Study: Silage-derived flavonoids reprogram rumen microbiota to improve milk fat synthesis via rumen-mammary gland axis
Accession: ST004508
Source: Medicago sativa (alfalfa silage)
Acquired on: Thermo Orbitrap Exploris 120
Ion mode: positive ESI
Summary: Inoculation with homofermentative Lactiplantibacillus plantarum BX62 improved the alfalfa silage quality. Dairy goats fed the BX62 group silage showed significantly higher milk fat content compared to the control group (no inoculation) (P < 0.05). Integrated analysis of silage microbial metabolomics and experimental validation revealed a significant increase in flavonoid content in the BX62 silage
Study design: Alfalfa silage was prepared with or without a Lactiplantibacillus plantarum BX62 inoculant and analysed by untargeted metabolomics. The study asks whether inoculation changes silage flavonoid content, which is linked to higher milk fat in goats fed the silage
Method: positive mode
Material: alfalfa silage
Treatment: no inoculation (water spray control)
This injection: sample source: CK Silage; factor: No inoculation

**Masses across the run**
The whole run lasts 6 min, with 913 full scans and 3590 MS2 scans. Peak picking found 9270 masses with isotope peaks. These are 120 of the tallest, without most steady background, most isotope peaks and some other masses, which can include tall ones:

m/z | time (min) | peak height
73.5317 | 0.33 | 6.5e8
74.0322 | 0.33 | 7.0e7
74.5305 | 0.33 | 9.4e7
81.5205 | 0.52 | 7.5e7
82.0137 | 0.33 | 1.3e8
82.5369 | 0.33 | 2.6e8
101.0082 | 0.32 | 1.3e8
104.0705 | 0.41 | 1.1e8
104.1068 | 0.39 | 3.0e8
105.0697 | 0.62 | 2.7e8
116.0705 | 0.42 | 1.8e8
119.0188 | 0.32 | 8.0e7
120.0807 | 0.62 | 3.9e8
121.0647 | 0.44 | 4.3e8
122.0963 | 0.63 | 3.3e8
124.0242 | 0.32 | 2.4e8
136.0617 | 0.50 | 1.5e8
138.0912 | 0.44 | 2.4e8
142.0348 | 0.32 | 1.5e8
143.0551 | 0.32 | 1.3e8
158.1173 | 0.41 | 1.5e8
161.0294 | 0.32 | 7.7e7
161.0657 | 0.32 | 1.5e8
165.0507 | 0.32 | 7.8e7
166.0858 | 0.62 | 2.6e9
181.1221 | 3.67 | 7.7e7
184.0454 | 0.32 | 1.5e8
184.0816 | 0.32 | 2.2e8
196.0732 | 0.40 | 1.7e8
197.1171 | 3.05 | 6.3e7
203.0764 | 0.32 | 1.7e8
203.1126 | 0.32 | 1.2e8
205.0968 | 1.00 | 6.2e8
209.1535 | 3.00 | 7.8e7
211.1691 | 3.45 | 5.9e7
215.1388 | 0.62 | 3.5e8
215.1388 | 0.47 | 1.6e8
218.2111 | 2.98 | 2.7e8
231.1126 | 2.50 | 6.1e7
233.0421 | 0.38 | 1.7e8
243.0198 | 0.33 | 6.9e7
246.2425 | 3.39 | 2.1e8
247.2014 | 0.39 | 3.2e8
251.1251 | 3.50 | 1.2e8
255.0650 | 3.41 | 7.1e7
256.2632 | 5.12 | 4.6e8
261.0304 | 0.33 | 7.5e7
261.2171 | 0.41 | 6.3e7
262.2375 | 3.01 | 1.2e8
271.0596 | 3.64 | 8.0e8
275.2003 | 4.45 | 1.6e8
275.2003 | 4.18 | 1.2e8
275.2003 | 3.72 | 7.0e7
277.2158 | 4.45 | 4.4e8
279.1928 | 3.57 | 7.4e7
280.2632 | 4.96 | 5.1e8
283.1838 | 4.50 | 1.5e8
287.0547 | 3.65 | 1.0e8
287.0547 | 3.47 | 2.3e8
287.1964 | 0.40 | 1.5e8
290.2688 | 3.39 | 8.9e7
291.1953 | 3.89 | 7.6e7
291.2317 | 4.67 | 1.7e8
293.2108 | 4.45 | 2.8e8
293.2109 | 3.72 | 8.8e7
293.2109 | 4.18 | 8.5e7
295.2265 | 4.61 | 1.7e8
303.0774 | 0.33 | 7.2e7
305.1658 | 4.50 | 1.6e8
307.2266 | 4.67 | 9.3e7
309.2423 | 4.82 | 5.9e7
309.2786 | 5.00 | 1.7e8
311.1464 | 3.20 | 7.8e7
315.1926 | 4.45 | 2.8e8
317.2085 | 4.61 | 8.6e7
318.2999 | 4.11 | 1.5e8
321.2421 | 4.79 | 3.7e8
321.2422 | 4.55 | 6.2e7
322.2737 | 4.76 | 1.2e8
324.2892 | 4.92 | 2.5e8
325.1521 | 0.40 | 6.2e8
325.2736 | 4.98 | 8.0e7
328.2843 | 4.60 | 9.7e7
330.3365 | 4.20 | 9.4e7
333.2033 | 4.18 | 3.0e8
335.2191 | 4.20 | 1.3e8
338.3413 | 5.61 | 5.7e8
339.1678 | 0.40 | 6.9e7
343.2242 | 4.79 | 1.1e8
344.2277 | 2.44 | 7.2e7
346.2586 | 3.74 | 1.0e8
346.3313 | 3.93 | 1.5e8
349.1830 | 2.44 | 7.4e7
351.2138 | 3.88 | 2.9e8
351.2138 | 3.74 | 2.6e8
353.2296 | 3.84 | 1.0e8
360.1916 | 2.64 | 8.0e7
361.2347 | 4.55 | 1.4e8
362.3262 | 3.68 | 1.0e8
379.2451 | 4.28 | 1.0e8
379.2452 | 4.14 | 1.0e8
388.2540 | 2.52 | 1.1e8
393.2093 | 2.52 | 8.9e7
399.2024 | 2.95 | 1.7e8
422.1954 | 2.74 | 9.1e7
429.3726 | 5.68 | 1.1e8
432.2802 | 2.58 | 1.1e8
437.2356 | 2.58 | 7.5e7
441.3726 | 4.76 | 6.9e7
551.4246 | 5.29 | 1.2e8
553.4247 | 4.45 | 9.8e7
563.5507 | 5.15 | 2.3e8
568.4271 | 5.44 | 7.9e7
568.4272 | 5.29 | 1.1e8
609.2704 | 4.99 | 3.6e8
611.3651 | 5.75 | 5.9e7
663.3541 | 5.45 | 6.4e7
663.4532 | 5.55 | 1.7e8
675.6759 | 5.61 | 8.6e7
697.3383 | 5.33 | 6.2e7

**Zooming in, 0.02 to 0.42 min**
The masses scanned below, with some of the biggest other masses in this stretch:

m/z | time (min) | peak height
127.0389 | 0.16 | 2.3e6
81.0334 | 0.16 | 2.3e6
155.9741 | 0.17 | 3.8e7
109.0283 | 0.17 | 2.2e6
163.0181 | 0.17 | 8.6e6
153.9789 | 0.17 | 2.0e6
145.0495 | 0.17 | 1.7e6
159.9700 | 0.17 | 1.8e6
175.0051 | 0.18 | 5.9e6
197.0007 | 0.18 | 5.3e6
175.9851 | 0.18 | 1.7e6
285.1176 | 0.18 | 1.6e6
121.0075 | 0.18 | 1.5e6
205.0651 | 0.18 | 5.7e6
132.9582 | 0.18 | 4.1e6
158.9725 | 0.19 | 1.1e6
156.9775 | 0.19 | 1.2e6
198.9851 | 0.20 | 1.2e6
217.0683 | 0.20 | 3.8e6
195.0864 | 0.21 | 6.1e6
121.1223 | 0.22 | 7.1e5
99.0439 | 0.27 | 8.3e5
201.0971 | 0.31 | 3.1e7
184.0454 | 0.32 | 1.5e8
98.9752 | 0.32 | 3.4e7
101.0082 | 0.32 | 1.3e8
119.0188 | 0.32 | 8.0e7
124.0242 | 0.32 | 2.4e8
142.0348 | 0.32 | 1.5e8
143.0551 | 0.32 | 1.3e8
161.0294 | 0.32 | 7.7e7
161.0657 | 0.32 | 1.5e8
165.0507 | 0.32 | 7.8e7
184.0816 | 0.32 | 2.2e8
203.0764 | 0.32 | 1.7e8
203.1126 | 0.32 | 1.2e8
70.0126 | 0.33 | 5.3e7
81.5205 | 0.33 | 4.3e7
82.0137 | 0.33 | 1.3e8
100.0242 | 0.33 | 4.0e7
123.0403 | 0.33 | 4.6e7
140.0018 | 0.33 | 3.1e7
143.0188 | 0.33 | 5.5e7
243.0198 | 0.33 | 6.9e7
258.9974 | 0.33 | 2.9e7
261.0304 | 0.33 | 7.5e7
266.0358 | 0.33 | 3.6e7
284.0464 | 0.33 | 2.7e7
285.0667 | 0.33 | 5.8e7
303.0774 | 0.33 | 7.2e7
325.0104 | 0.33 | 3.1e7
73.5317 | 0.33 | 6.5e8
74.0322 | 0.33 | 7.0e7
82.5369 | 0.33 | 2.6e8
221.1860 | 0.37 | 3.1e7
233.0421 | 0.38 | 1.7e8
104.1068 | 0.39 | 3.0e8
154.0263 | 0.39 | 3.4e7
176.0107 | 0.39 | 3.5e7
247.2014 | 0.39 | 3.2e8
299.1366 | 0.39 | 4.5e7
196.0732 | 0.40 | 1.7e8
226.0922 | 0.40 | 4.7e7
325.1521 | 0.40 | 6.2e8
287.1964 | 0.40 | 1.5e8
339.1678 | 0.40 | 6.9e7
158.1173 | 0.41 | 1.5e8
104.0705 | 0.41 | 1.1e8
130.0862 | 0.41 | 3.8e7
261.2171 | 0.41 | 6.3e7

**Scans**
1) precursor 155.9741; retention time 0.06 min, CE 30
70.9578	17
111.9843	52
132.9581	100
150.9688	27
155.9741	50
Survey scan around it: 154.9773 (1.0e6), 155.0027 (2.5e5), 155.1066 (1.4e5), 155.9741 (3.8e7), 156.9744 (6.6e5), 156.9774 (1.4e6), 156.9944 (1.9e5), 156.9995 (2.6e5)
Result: Likely inorganic or metal-containing ion. Estimated probability 0.80.

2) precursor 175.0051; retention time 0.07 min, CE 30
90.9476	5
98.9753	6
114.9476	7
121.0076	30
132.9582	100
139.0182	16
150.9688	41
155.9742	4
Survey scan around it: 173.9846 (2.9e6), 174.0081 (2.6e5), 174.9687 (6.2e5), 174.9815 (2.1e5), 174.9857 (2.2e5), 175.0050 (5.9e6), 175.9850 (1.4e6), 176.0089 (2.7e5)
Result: Likely inorganic or metal-containing ion. Estimated probability 0.80.

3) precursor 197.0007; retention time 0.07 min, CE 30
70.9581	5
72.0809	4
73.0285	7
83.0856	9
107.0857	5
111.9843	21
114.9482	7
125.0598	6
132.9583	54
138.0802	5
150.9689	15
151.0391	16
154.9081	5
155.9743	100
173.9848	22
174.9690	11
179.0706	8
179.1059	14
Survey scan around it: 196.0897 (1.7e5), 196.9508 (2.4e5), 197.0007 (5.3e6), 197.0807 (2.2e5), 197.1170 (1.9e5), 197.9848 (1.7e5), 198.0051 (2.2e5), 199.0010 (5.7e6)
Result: Likely metal adduct ion. Estimated probability 0.75.

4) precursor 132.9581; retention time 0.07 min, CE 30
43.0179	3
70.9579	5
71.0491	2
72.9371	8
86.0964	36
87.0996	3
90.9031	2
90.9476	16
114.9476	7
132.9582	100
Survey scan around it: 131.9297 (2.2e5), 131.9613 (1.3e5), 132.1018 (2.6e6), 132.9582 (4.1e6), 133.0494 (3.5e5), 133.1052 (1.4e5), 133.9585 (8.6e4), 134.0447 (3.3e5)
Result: Likely inorganic or metal-containing ion. A better scan would help confirm this. Estimated probability 0.78.

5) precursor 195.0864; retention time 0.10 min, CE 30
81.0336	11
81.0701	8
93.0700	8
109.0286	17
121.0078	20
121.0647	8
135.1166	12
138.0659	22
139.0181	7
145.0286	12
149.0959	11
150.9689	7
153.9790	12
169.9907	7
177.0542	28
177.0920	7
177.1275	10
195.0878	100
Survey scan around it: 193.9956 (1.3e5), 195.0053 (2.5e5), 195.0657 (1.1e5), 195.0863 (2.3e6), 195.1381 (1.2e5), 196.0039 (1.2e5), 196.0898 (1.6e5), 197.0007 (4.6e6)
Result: Small ions: 138.0659 C6H8N3O+. No confident formula. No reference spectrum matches.

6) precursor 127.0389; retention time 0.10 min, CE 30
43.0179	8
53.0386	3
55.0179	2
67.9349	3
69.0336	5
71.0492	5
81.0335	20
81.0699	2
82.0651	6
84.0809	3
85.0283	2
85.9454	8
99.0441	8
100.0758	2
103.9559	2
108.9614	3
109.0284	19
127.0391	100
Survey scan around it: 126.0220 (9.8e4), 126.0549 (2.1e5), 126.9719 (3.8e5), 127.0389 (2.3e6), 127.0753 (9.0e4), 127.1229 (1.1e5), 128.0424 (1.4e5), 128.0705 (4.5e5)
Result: Mass differences fit H2O to 109.0284, CO to 99.0441, CH2O2 to 81.0335, C2H2O3 to 53.0386. Small ions: 109.0284 C6H5O2+, 99.0441 C5H7O2+, 85.0283 C4H5O2+, 81.0335 C5H5O+, 71.0492 C4H7O+, 69.0336 C4H5O+, 55.0179 C3H3O+, 53.0386 C4H5+, 43.0179 C2H3O+. No confident formula. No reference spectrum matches.

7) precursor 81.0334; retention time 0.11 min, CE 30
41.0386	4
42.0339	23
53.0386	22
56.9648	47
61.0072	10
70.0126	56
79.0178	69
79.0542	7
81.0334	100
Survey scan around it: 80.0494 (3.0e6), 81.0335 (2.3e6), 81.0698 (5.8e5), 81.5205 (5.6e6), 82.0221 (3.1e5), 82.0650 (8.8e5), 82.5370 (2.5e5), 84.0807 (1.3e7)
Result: Ion C5H5O+, likely [M+H]+ of C5H4O; structure open. The spectrum may be mixed.

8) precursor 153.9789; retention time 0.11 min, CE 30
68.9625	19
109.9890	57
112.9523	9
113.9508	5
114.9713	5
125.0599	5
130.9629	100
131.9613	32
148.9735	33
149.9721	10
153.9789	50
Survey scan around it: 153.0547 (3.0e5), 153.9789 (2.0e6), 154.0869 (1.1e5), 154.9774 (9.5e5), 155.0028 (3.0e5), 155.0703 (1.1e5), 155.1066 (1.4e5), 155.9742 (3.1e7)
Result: Likely inorganic or metal-containing ion. Estimated probability 0.80.

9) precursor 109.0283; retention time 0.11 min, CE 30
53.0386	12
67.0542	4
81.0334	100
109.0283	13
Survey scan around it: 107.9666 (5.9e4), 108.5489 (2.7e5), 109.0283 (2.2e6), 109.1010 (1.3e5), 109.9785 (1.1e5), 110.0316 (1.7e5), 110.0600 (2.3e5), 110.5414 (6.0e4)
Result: Composition C6H5O2+; not identified further. Estimated probability 1.00.
Assigned peaks:
109.0283 = C6H5O2+ (precursor)
81.0334 = C5H5O+ (CO lost)
53.0386 = C4H5+ (C2O2 lost)
Ranked candidates:
0.27 1,4-benzoquinone, O=C1C=CC(=O)C=C1 as [M+H]+
0.10 5-Hydroxymethyl-2-furancarboxaldehyde, O=Cc1ccc(CO)o1 as [M+H-H2O]+
0.06 1,2-Benzoquinone, O=C1C=CC=CC1=O as [M+H]+
0.57 not listed

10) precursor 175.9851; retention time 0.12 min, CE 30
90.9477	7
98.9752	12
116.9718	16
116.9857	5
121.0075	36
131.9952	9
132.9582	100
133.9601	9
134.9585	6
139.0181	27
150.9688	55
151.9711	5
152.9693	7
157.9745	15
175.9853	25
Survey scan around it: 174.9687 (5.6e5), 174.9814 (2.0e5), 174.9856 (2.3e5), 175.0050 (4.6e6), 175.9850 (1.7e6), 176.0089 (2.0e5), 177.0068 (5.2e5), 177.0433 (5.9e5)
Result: Likely inorganic or metal-containing ion. Estimated probability 0.80.

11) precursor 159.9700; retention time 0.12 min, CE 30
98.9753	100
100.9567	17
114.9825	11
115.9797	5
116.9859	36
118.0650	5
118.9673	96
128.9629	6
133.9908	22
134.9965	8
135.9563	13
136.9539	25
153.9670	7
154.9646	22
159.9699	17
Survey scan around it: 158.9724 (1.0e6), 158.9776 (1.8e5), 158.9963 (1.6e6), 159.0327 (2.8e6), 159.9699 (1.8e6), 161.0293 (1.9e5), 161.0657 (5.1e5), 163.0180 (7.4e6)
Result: Likely inorganic or metal-containing ion. Estimated probability 0.80.

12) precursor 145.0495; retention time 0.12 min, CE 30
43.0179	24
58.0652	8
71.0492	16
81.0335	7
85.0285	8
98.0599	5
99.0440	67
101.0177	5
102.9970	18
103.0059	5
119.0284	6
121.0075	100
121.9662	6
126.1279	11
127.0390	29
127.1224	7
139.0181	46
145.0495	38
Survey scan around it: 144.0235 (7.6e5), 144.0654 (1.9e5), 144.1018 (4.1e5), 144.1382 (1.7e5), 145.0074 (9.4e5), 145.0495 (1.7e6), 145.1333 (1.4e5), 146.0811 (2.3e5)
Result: Composition C6H9O4+; not identified further.

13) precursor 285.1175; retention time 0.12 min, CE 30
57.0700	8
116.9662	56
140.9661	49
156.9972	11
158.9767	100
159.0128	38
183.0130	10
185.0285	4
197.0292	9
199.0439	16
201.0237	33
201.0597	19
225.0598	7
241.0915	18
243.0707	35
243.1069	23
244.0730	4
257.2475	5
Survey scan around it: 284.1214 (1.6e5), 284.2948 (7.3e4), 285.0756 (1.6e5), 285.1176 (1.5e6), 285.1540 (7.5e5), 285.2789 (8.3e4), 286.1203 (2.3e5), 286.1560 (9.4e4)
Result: Mass differences fit C2H2O to 243.1069, C3H6 to 243.0707. Small ions: 57.0700 C4H9+. No confident formula. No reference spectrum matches.

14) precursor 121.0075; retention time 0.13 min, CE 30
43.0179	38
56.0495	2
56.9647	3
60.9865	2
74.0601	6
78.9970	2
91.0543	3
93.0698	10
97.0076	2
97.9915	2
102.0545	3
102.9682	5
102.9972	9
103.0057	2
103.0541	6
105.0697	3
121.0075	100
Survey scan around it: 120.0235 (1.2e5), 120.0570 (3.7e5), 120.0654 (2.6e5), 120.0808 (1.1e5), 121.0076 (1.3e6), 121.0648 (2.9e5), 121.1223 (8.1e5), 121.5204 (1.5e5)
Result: Small ions: 43.0179 C2H3O+. No confident formula. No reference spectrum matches. The spectrum may be mixed.

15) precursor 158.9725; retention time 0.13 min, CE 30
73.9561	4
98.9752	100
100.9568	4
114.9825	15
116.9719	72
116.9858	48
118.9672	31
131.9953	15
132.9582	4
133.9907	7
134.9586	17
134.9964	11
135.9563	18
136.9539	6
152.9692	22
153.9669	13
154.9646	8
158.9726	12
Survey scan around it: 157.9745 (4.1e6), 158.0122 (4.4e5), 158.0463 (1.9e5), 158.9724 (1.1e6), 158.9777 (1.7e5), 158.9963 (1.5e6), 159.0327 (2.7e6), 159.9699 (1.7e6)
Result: Likely inorganic or metal-containing ion. Estimated probability 0.80. The spectrum may be mixed.

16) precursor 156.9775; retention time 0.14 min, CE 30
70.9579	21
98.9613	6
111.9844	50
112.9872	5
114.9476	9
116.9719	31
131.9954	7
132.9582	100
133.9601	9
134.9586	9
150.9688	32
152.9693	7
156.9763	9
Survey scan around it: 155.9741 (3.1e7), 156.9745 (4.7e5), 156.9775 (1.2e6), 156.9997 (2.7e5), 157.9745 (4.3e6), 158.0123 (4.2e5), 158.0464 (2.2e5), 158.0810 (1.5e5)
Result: Likely inorganic or metal-containing ion. Estimated probability 0.80. The spectrum may be mixed.

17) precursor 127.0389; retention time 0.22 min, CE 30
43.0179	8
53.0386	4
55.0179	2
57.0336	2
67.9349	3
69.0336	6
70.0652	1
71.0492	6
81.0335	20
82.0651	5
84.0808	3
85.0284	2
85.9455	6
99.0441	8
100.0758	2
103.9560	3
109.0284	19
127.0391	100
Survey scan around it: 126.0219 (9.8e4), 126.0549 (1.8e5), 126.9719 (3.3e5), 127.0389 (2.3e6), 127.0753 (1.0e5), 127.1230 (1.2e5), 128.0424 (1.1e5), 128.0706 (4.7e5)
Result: Level 4: C6H7O3+.
Assigned peaks:
127.0391 = C6H7O3+ (precursor)
109.0284 = C6H5O2+ (H2O lost)
99.0441 = C5H7O2+ (CO lost)
85.0284 = C4H5O2+ (C2H2O lost)
81.0335 = C5H5O+ (CH2O2 lost)
71.0492 = C4H7O+ (C2O2 lost)
69.0336 = C4H5O+ (C2H2O2 lost)
57.0336 = C3H5O+ (C3H2O2 lost)
55.0179 = C3H3O+ (C3H4O2 lost)
53.0386 = C4H5+ (C2H2O3 lost)
43.0179 = C2H3O+ (C4H4O2 lost)

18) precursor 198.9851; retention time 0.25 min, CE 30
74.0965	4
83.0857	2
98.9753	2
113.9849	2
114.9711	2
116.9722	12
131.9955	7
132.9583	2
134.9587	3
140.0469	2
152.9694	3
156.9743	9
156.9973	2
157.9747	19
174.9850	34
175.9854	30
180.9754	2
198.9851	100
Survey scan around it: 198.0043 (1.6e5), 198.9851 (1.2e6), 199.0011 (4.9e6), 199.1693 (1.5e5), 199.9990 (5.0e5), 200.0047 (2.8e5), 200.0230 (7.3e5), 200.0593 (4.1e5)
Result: Likely inorganic or metal-containing ion. Estimated probability 0.80. The spectrum may be mixed.

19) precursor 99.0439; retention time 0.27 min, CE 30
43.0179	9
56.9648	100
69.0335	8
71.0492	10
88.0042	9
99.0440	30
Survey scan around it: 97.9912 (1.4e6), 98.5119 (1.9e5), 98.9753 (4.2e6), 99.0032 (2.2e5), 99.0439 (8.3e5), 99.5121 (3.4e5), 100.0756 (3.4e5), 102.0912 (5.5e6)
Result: Best ion formula, uncertain: C5H7O2+. Another ion of the same compound would help confirm this. The spectrum may be mixed.

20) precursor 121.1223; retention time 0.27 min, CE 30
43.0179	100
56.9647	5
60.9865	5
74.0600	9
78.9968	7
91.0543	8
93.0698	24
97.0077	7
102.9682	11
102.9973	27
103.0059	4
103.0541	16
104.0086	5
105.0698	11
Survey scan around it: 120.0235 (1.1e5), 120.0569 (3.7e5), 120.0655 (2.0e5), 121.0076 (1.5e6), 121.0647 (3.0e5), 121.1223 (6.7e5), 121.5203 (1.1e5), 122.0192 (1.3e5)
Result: No confident formula. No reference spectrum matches. The spectrum may be mixed.

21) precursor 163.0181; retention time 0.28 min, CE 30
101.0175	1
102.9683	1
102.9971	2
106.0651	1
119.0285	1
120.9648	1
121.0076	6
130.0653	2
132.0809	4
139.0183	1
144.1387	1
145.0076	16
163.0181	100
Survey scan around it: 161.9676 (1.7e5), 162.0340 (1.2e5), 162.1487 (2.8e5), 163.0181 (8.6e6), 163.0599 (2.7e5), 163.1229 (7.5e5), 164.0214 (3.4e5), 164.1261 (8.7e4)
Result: Mass differences fit H2O to 145.0076, C2H2O to 121.0076, C2H4O2 to 102.9971. No confident formula. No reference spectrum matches.

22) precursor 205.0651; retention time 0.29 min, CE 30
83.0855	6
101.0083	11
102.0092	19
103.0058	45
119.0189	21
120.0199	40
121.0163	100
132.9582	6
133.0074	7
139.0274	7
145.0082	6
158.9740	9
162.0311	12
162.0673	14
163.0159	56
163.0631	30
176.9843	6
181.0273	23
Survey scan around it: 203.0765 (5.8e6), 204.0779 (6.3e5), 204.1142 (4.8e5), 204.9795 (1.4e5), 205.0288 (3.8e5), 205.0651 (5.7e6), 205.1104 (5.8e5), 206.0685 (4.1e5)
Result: Likely calcium adduct ion: CaC9H13N2O+. Estimated probability 0.56.

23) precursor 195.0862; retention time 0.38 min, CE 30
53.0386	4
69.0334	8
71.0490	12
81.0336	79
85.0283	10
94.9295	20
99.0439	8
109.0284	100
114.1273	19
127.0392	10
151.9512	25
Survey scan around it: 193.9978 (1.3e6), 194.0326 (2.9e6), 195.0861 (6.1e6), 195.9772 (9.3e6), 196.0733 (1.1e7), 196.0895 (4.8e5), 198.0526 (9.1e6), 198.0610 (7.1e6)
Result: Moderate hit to Quebrachitol, C1(O)C(O)C(O)C(O)C(OC)C1O; C7H14O6 as [M+H]+. The formula is firmer than the structure.
Assigned peaks:
127.0392 = C6H7O3+
109.0284 = C6H5O2+
99.0439 = C5H7O2+
85.0283 = C4H5O2+
81.0336 = C5H5O+
71.0490 = C4H7O+
69.0334 = C4H5O+
53.0386 = C4H5+

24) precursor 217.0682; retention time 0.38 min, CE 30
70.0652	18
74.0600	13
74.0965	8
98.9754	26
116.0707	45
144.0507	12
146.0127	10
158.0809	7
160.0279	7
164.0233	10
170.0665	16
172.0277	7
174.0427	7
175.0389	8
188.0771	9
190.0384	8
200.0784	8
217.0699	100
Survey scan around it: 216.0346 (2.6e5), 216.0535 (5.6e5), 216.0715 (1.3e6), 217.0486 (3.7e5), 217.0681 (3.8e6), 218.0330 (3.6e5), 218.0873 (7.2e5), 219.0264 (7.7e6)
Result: Small ions: 74.0600 C3H8NO+, 70.0652 C4H8N+. Possible markers: 70.0652 (proline immonium). No confident formula. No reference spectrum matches.

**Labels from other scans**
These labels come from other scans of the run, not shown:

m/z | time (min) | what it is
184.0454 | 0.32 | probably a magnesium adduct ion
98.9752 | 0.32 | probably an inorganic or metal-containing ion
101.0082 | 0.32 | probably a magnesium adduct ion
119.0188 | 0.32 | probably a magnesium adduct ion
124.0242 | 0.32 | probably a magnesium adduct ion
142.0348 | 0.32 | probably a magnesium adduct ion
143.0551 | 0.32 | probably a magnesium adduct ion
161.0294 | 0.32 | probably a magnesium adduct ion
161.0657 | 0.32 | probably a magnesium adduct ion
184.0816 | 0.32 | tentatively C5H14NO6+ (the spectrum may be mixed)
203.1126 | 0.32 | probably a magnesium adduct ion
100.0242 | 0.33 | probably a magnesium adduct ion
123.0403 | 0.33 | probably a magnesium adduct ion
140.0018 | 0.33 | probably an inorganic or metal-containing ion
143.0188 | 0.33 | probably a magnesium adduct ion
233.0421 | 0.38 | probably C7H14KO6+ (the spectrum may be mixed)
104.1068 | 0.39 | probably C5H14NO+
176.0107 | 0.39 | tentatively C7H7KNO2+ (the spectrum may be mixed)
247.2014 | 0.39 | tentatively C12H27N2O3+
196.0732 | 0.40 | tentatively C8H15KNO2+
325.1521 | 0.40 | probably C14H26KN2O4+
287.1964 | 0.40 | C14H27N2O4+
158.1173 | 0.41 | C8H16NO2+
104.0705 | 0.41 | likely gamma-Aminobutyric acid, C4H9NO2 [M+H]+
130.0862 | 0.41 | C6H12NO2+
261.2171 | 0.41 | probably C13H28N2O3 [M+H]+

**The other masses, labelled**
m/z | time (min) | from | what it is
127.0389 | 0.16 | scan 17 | C6H7O3+
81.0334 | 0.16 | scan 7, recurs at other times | probably C5H4O [M+H]+ (the spectrum may be mixed) (perhaps background, or a peak's tail)
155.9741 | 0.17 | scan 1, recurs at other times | probably an inorganic or metal-containing ion (perhaps background, or a peak's tail)
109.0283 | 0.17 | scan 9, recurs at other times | C6H5O2+ (perhaps background, or a peak's tail)
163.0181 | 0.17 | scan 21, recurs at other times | unknown (perhaps background, or a peak's tail)
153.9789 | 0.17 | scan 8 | probably an inorganic or metal-containing ion
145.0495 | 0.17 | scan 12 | probably C6H9O4+
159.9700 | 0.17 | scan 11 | probably an inorganic or metal-containing ion
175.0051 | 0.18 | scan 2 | probably an inorganic or metal-containing ion
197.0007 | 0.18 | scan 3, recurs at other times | probably a metal adduct ion (perhaps background, or a peak's tail)
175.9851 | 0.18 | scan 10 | probably an inorganic or metal-containing ion
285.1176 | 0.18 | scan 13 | unknown
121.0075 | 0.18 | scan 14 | unknown
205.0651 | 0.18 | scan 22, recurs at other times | probably a calcium adduct ion (perhaps background, or a peak's tail)
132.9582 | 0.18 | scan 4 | probably an inorganic or metal-containing ion
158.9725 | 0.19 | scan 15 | probably an inorganic or metal-containing ion
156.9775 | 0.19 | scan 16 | probably an inorganic or metal-containing ion
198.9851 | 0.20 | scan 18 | probably an inorganic or metal-containing ion
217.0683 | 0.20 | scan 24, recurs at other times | unknown (perhaps background, or a peak's tail)
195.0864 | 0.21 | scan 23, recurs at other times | tentatively Quebrachitol or an isomer, C7H14O6 [M+H]+ (perhaps background, or a peak's tail)
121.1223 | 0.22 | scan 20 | unknown
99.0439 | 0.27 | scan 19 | tentatively C5H7O2+ (the spectrum may be mixed)
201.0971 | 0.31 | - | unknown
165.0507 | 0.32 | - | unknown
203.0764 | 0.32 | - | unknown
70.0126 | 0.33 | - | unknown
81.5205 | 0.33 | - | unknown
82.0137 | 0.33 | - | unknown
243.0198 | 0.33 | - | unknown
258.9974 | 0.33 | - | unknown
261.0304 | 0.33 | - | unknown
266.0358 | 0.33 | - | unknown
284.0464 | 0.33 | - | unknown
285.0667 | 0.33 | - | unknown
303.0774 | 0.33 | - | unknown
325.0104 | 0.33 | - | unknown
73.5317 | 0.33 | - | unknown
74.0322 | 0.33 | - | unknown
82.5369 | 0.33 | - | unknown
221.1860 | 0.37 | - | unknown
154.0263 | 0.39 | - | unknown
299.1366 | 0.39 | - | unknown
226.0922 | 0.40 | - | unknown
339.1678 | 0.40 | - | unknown